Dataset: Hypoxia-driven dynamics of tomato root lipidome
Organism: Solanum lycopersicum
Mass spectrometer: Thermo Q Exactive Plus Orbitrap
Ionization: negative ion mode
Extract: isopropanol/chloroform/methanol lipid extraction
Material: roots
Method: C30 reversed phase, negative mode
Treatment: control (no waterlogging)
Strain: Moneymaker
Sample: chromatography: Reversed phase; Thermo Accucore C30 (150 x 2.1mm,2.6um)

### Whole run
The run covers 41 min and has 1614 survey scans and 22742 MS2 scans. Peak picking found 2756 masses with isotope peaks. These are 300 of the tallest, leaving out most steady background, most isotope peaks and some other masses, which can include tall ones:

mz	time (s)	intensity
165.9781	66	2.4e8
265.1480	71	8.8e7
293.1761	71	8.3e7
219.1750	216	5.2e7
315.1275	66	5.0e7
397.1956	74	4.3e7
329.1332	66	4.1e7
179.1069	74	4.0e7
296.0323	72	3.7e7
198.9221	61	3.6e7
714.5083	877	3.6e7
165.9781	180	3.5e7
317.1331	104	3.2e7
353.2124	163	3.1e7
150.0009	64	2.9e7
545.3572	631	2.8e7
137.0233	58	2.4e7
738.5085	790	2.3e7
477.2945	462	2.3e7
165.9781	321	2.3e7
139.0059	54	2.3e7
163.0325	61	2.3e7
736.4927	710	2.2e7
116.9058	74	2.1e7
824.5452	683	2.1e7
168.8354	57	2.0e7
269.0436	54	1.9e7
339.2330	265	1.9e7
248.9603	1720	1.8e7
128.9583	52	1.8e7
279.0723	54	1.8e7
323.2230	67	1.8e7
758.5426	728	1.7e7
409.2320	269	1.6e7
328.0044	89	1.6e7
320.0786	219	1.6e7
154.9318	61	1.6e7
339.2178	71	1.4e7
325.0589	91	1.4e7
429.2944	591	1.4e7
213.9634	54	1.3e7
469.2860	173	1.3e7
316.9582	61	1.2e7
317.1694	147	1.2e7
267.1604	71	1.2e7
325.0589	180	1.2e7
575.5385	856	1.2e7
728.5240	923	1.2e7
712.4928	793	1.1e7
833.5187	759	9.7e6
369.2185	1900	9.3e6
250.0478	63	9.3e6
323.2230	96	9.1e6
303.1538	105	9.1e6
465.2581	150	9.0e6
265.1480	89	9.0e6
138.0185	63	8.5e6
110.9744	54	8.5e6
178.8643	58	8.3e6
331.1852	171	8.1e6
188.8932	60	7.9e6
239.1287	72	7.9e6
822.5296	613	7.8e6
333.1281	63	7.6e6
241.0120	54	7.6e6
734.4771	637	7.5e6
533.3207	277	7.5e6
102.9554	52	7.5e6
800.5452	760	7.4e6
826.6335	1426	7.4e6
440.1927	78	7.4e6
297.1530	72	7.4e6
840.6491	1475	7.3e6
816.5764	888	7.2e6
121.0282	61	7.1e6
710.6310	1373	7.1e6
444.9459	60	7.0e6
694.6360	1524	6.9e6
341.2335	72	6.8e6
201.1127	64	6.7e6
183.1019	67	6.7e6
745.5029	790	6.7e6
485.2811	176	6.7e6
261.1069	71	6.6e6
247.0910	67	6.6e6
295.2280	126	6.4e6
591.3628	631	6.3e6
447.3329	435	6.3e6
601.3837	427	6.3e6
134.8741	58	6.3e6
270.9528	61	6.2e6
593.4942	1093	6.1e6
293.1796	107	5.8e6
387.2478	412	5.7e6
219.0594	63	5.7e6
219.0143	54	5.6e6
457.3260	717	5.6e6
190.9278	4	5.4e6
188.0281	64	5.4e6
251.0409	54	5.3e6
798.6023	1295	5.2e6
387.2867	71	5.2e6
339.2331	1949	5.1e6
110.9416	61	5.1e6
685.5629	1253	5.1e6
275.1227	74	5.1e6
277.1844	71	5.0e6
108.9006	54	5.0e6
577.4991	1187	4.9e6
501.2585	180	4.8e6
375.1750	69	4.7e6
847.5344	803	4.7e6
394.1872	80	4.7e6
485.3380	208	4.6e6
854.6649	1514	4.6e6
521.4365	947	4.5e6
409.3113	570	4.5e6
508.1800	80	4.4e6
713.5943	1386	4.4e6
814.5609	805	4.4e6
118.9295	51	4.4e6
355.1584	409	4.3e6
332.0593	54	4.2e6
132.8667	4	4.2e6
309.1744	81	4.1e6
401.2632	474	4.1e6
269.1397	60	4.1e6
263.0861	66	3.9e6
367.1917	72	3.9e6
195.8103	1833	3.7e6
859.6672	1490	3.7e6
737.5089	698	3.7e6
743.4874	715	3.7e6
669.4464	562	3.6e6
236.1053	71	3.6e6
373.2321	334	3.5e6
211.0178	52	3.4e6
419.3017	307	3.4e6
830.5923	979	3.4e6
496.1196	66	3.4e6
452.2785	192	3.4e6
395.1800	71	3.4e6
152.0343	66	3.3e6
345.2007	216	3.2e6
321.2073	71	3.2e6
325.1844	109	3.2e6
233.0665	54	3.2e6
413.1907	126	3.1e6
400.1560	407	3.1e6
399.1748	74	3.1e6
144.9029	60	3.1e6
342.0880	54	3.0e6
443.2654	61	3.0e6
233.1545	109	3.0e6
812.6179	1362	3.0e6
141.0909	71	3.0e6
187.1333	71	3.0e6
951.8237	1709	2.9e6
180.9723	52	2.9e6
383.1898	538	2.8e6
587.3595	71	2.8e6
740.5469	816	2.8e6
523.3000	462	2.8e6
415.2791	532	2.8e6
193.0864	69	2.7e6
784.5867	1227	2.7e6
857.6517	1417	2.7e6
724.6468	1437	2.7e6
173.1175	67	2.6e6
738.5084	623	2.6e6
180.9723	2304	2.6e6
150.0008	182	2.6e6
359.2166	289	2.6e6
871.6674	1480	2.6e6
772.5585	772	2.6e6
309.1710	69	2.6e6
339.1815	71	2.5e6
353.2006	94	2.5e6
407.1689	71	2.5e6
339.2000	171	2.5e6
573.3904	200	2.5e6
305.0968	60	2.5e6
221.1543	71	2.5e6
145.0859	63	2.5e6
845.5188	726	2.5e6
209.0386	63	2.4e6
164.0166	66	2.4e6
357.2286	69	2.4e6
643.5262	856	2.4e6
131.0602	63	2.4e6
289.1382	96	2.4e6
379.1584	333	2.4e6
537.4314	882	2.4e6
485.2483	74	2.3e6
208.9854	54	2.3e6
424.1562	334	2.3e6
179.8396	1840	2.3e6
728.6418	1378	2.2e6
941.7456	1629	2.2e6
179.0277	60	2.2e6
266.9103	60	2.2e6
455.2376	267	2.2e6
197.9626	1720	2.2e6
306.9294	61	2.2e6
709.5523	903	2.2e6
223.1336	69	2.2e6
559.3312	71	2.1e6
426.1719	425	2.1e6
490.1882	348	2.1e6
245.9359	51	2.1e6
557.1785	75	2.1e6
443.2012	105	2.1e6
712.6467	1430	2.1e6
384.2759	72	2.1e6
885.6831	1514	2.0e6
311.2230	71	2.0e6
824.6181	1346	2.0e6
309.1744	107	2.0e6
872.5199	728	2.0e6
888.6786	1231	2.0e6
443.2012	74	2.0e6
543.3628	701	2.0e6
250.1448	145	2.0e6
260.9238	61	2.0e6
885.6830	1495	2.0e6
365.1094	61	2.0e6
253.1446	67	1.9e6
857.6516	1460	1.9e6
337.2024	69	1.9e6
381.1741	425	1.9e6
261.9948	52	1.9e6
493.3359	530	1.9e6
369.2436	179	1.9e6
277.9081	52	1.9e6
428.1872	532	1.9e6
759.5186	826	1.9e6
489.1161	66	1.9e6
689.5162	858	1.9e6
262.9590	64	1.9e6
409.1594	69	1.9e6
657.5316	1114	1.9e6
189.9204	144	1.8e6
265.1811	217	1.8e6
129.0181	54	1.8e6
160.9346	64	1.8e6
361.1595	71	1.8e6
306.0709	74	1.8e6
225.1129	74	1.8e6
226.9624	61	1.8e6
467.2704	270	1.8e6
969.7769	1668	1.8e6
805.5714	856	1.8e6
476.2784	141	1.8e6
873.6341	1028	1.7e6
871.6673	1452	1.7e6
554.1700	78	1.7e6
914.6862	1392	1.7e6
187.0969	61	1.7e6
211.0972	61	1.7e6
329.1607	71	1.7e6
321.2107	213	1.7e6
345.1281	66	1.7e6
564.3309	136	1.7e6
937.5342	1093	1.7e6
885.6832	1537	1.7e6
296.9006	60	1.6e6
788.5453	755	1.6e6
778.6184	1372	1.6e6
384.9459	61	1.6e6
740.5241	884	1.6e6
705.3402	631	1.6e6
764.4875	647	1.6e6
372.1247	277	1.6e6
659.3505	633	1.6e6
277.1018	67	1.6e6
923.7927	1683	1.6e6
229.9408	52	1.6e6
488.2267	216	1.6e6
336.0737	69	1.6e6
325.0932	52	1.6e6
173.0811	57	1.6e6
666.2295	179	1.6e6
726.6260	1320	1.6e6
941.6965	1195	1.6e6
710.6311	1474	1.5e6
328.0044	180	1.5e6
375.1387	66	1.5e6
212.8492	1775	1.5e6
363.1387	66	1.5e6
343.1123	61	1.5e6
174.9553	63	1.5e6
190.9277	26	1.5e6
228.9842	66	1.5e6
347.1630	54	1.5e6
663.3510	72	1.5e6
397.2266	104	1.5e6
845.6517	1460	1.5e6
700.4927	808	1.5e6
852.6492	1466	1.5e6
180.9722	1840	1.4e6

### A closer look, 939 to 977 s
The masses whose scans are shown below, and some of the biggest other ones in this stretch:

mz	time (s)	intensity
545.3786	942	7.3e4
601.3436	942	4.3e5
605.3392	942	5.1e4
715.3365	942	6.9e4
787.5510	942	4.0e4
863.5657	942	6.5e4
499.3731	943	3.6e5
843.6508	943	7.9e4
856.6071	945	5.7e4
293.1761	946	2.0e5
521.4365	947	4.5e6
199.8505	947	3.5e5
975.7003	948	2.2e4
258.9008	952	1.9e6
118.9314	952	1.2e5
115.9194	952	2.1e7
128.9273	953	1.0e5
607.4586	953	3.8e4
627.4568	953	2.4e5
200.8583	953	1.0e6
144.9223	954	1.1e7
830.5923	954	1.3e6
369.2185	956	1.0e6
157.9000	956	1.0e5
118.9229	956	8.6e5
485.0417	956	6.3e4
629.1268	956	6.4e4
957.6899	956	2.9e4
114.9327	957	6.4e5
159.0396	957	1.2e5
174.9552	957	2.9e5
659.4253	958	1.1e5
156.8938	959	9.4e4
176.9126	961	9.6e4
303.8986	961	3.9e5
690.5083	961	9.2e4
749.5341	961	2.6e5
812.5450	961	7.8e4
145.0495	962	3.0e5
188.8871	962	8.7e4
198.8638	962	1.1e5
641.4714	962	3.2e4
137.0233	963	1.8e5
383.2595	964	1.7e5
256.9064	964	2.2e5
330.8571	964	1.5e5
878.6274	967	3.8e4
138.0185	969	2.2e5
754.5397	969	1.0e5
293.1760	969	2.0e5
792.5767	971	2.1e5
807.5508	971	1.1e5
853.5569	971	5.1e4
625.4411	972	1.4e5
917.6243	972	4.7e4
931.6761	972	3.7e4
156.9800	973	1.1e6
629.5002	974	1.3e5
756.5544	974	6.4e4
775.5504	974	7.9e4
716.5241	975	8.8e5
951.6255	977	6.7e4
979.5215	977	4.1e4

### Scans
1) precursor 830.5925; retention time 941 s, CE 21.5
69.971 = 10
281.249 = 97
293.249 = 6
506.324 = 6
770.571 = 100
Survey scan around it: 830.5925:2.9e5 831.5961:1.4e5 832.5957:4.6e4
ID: Lipid: PC 18:1_18:1 (C44H84NO8P, [M+HCOO]-).
Peak formulas, by exact mass: 770.571 C43H81NO8P- (C2H4O2 lost) | 506.324 C25H49NO7P- | 293.249 C19H33O2- | 281.249 C18H33O2-

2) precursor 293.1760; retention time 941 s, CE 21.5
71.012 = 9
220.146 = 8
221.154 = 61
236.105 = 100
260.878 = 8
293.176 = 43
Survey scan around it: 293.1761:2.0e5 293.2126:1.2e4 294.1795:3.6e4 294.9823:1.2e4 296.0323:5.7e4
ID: C17H25O4-; most likely C17H26O4 as [M-H]-. No structure assigned. Confidence 0.99.
Possible structures for C17H26O4 [M-H]- (probability): CC(C)(C)C1=CC(O)(CCC(=O)O)C=C(C(C)(C)C)C1=O (0.37) | CCOC(=O)C1=CC(O)(C(C)(C)C)C(=O)C(C(C)(C)C)=C1 (0.04) | (3,5-ditert-butyl-4-hydroxyphenyl) 3-hydroxypropanoate, CC(C)(C)c1cc(OC(=O)CCO)cc(C(C)(C)C)c1O (0.04) | other (0.55)
Peak formulas, by exact mass: 293.176 precursor | 236.105 C13H16O4-• | 221.154 C14H21O2- (C3H4O2 lost)

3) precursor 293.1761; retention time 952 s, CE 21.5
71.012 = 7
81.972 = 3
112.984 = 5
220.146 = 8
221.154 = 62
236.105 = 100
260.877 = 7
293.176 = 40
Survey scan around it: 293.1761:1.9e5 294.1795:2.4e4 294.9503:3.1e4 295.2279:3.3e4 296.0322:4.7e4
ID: Ion formula C17H25O4-; adduct and structure open. Confidence 1.00.
Peak formulas, by exact mass: 293.176 precursor | 236.105 C13H16O4-• | 221.154 C14H21O2- (C3H4O2 lost)

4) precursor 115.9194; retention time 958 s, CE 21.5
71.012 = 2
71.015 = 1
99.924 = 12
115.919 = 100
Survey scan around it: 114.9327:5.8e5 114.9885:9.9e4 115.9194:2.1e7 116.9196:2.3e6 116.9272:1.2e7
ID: Likely inorganic or metal-containing ion. A better scan would help confirm this. Confidence 0.78.

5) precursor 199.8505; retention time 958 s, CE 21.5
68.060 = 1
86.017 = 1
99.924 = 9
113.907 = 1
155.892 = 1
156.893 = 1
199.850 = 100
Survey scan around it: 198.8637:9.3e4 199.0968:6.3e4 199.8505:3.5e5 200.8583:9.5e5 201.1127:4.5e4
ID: Likely inorganic or metal-containing ion. Confidence 0.80.

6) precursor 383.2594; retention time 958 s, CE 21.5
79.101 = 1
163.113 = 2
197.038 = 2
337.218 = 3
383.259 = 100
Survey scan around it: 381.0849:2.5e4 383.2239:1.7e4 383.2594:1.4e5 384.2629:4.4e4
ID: Ion formula C25H35O3-; adduct and structure open. Confidence 0.93.
Possible structures for C25H36O3 [M-H]- (probability): CCOC(c1cc(C)cc(C(C)(C)C)c1O)c1cc(C)cc(C(C)(C)C)c1O (0.12) | other (0.88)
Peak formulas, by exact mass: 383.259 precursor | 337.218 C23H29O2- (C2H6O lost) | 163.113 C11H15O-

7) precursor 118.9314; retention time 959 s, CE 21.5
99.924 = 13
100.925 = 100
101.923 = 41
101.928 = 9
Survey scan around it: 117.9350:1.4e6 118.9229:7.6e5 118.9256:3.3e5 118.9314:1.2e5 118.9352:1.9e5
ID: Likely inorganic or metal-containing ion. Confidence 0.80. The spectrum may be mixed.

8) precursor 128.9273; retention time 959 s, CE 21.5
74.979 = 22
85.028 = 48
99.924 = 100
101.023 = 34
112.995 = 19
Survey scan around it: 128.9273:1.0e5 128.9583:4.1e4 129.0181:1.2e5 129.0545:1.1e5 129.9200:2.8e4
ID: Likely inorganic or metal-containing ion. A better scan would help confirm this. Confidence 0.78. The spectrum may be mixed.

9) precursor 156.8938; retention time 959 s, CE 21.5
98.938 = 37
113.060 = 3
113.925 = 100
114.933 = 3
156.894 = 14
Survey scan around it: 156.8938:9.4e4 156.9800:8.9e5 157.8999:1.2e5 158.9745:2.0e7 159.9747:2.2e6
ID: Likely inorganic or metal-containing ion. Confidence 0.80. The spectrum may be mixed.

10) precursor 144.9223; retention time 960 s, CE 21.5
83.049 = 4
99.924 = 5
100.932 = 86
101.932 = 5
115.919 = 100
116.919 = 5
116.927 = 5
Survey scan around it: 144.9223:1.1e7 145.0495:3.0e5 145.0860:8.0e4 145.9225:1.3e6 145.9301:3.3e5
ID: Likely inorganic or metal-containing ion. Confidence 0.80.

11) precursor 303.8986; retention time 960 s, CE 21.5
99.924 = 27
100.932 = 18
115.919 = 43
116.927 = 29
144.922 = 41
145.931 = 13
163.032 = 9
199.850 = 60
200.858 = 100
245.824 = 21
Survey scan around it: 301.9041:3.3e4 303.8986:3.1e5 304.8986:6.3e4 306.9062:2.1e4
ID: Likely inorganic or metal-containing ion. Confidence 0.80.

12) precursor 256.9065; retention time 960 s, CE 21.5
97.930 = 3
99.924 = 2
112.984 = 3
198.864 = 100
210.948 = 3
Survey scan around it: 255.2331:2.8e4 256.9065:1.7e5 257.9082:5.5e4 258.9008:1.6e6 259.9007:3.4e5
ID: Likely inorganic or metal-containing ion. A better scan would help confirm this. Confidence 0.78.

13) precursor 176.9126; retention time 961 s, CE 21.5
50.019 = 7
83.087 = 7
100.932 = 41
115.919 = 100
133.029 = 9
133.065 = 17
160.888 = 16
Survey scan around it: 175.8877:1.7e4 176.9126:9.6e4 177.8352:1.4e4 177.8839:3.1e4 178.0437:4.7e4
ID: Likely inorganic or metal-containing ion. Confidence 0.80.

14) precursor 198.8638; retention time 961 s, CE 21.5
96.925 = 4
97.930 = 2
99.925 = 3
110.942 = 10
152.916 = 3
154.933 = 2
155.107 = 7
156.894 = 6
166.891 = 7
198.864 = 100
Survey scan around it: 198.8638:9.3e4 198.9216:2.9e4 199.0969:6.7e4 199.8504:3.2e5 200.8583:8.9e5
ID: Likely inorganic or metal-containing ion. Confidence 0.80. The spectrum may be mixed.

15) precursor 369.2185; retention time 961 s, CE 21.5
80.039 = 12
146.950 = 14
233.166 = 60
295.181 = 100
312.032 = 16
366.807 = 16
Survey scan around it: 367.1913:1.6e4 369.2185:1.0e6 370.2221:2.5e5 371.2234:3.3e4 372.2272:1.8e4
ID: Best ion formula, uncertain: C22H29N2O3-. Confidence 0.58.
Peak formulas, by exact mass: 295.181 C19H23N2O- (C3H6O2 lost) | 233.166 C14H21N2O-

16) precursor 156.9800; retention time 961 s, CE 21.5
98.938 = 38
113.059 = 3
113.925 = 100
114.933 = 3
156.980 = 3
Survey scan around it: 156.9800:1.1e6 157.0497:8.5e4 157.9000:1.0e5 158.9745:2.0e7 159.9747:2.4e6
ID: Likely inorganic or metal-containing ion. Confidence 0.80.

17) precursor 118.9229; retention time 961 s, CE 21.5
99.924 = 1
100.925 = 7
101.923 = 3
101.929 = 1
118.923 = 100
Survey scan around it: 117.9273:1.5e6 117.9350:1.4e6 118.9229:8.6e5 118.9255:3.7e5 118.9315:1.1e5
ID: Likely inorganic or metal-containing ion. Confidence 0.80.

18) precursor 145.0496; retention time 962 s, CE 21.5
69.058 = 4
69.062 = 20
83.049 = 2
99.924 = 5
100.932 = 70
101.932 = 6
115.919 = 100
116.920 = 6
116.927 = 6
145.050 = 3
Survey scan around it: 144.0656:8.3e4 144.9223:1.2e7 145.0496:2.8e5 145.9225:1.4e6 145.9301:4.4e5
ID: Likely inorganic or metal-containing ion. Confidence 0.80. The spectrum may be mixed.

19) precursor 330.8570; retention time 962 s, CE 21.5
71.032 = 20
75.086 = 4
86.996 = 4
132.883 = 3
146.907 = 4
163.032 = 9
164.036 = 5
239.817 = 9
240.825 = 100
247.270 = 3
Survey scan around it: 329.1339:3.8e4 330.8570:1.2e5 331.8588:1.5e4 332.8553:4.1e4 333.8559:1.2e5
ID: Likely inorganic or metal-containing ion. A better scan would help confirm this. Confidence 0.78.

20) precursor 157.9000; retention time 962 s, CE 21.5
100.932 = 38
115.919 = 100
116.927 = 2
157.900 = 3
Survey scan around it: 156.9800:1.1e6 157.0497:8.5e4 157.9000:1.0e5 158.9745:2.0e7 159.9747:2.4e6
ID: Likely inorganic or metal-containing ion. Confidence 0.80.

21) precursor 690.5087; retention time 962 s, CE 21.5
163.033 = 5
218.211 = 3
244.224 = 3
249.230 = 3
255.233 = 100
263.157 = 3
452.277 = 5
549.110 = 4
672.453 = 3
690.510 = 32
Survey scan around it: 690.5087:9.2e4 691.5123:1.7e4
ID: Probably PE 32:0, C37H74NO8P, as [M-H]-. Confidence 0.79.
Peak formulas, by exact mass: 690.510 precursor | 255.233 C16H31O2-

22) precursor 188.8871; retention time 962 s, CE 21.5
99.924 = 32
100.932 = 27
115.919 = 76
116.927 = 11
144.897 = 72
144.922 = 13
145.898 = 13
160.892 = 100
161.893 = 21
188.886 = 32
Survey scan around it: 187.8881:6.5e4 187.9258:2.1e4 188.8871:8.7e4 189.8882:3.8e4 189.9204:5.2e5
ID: Likely inorganic or metal-containing ion. Confidence 0.80.

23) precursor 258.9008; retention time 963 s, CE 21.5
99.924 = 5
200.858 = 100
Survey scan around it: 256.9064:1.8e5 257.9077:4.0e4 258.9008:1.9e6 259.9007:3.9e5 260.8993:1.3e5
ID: Likely inorganic or metal-containing ion. A better scan would help confirm this. Confidence 0.78.

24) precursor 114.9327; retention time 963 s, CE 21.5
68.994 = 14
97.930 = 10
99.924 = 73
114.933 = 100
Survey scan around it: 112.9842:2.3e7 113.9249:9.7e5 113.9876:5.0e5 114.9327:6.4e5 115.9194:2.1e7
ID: Likely inorganic or metal-containing ion. A better scan would help confirm this. Confidence 0.78.

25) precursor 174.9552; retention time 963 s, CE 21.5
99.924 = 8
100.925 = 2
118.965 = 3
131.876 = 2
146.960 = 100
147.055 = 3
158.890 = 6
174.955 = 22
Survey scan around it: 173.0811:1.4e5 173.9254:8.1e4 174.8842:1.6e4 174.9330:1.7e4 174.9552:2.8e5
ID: Likely inorganic or metal-containing ion. Confidence 0.80.

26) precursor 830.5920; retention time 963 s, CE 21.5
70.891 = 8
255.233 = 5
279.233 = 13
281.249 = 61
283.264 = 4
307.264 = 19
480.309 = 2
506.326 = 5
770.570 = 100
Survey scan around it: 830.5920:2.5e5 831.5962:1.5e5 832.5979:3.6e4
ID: Level 3: PC 18:1_18:1 | C44H84NO8P | [M+HCOO]-.
Peak formulas, by exact mass: 770.570 C43H81NO8P- (C2H4O2 lost) | 506.326 C25H49NO7P- | 307.264 C20H35O2- | 283.264 C18H35O2- | 281.249 C18H33O2- | 279.233 C18H31O2- | 255.233 C16H31O2-

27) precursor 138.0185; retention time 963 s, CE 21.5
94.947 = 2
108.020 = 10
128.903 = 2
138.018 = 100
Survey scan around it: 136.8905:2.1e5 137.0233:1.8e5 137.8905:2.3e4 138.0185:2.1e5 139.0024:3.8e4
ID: Likely inorganic or metal-containing ion. A better scan would help confirm this. Confidence 0.78.

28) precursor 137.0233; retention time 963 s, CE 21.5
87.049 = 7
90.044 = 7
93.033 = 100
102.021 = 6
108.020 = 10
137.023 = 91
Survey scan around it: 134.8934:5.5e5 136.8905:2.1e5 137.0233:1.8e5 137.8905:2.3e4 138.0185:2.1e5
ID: Likely inorganic or metal-containing ion. A better scan would help confirm this. Confidence 0.78. The spectrum may be mixed.

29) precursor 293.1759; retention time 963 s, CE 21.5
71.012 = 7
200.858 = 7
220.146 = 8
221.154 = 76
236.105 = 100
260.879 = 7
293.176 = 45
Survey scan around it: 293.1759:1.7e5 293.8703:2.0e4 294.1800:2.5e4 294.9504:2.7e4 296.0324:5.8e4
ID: C17H25O4-; most likely C17H26O4 as [M-H]-. No structure assigned. Confidence 0.99.
Possible structures for C17H26O4 [M-H]- (probability): CC(C)(C)C1=CC(O)(CCC(=O)O)C=C(C(C)(C)C)C1=O (0.37) | CCOC(=O)C1=CC(O)(C(C)(C)C)C(=O)C(C(C)(C)C)=C1 (0.04) | (3,5-ditert-butyl-4-hydroxyphenyl) 3-hydroxypropanoate, CC(C)(C)c1cc(OC(=O)CCO)cc(C(C)(C)C)c1O (0.04) | other (0.55)
Peak formulas, by exact mass: 293.176 precursor | 236.105 C13H16O4-• | 221.154 C14H21O2- (C3H4O2 lost)

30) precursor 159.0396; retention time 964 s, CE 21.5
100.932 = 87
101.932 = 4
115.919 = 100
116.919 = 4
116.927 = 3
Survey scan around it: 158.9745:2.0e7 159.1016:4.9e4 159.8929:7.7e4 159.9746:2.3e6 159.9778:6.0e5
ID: Likely inorganic or metal-containing ion. Confidence 0.80. The spectrum may be mixed.

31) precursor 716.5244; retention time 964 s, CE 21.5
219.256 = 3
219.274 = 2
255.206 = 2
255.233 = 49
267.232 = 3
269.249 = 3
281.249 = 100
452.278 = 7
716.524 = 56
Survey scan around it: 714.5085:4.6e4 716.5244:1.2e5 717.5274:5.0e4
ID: C39H75NO8P-; most likely C39H76NO8P as [M-H]-. No structure assigned. Confidence 0.96. Class: Glycerophospholipids.
Peak formulas, by exact mass: 716.524 precursor | 452.278 C21H43NO7P- | 281.249 C18H33O2- | 255.233 C16H31O2-

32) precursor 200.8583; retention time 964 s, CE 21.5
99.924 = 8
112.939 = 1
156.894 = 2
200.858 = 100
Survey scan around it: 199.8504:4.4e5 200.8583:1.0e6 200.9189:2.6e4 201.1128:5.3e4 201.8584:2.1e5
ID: Likely inorganic or metal-containing ion. A better scan would help confirm this. Confidence 0.78.

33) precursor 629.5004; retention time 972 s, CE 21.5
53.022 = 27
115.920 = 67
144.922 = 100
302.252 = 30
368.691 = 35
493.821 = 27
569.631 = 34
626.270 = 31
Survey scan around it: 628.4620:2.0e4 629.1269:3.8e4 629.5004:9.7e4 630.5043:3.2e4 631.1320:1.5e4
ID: Likely inorganic or metal-containing ion. Confidence 0.65.

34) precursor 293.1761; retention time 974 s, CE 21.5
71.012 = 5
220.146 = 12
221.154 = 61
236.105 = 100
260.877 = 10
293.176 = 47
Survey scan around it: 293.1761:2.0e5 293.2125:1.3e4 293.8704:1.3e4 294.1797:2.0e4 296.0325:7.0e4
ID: C17H25O4-; most likely C17H26O4 as [M-H]-. No structure assigned. Confidence 0.99.
Possible structures for C17H26O4 [M-H]- (probability): CC(C)(C)C1=CC(O)(CCC(=O)O)C=C(C(C)(C)C)C1=O (0.37) | CCOC(=O)C1=CC(O)(C(C)(C)C)C(=O)C(C(C)(C)C)=C1 (0.04) | (3,5-ditert-butyl-4-hydroxyphenyl) 3-hydroxypropanoate, CC(C)(C)c1cc(OC(=O)CCO)cc(C(C)(C)C)c1O (0.04) | other (0.55)
Peak formulas, by exact mass: 293.176 precursor | 236.105 C13H16O4-• | 221.154 C14H21O2- (C3H4O2 lost) | 220.146 C14H20O2-•

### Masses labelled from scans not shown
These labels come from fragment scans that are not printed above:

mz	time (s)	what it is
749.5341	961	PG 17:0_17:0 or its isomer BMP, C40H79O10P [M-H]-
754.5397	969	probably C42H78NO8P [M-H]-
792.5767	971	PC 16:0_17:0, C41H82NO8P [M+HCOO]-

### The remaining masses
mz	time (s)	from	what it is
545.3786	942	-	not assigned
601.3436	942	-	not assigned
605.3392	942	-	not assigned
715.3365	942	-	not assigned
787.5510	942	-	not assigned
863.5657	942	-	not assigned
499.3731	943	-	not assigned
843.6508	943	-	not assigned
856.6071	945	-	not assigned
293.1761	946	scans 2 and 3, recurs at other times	probably C17H26O4 [M-H]- (perhaps background, or a peak's tail)
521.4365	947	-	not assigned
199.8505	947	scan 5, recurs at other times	probably an inorganic or metal-containing ion (perhaps background, or a peak's tail)
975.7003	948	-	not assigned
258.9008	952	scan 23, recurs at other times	probably an inorganic or metal-containing ion (perhaps background, or a peak's tail)
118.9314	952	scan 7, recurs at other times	probably an inorganic or metal-containing ion (perhaps background, or a peak's tail)
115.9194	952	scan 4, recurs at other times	probably an inorganic or metal-containing ion (perhaps background, or a peak's tail)
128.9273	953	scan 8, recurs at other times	probably an inorganic or metal-containing ion (perhaps background, or a peak's tail)
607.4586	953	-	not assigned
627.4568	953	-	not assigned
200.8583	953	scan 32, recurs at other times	probably an inorganic or metal-containing ion (perhaps background, or a peak's tail)
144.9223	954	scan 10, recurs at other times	probably an inorganic or metal-containing ion (perhaps background, or a peak's tail)
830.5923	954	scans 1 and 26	PC 18:1_18:1, C44H84NO8P [M+HCOO]-
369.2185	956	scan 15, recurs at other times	tentatively C22H29N2O3- (perhaps background, or a peak's tail)
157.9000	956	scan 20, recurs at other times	probably an inorganic or metal-containing ion (perhaps background, or a peak's tail)
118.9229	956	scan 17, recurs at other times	probably an inorganic or metal-containing ion (perhaps background, or a peak's tail)
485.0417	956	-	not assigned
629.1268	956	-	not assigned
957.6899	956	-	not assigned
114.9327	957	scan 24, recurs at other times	probably an inorganic or metal-containing ion (perhaps background, or a peak's tail)
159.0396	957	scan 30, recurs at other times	probably an inorganic or metal-containing ion (perhaps background, or a peak's tail)
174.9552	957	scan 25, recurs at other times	probably an inorganic or metal-containing ion (perhaps background, or a peak's tail)
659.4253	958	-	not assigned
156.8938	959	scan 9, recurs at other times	probably an inorganic or metal-containing ion (perhaps background, or a peak's tail)
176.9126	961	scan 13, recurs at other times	probably an inorganic or metal-containing ion (perhaps background, or a peak's tail)
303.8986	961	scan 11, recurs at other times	probably an inorganic or metal-containing ion (perhaps background, or a peak's tail)
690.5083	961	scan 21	likely PE 32:0, C37H74NO8P [M-H]-
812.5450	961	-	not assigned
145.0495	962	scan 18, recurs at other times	probably an inorganic or metal-containing ion (perhaps background, or a peak's tail)
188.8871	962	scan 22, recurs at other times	probably an inorganic or metal-containing ion (perhaps background, or a peak's tail)
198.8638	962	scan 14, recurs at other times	probably an inorganic or metal-containing ion (perhaps background, or a peak's tail)
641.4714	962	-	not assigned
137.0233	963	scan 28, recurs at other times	probably an inorganic or metal-containing ion (perhaps background, or a peak's tail)
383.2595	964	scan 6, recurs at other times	C25H35O3- (perhaps background, or a peak's tail)
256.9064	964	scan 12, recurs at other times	probably an inorganic or metal-containing ion (perhaps background, or a peak's tail)
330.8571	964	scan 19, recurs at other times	probably an inorganic or metal-containing ion (perhaps background, or a peak's tail)
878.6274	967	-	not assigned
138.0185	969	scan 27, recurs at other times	probably an inorganic or metal-containing ion (perhaps background, or a peak's tail)
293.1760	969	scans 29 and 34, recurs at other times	probably C17H26O4 [M-H]- (perhaps background, or a peak's tail)
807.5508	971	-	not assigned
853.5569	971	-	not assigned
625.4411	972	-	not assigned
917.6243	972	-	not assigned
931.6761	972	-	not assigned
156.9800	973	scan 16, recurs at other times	probably an inorganic or metal-containing ion (perhaps background, or a peak's tail)
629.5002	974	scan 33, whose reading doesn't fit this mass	not assigned
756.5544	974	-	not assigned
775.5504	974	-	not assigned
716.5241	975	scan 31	probably C39H76NO8P [M-H]-
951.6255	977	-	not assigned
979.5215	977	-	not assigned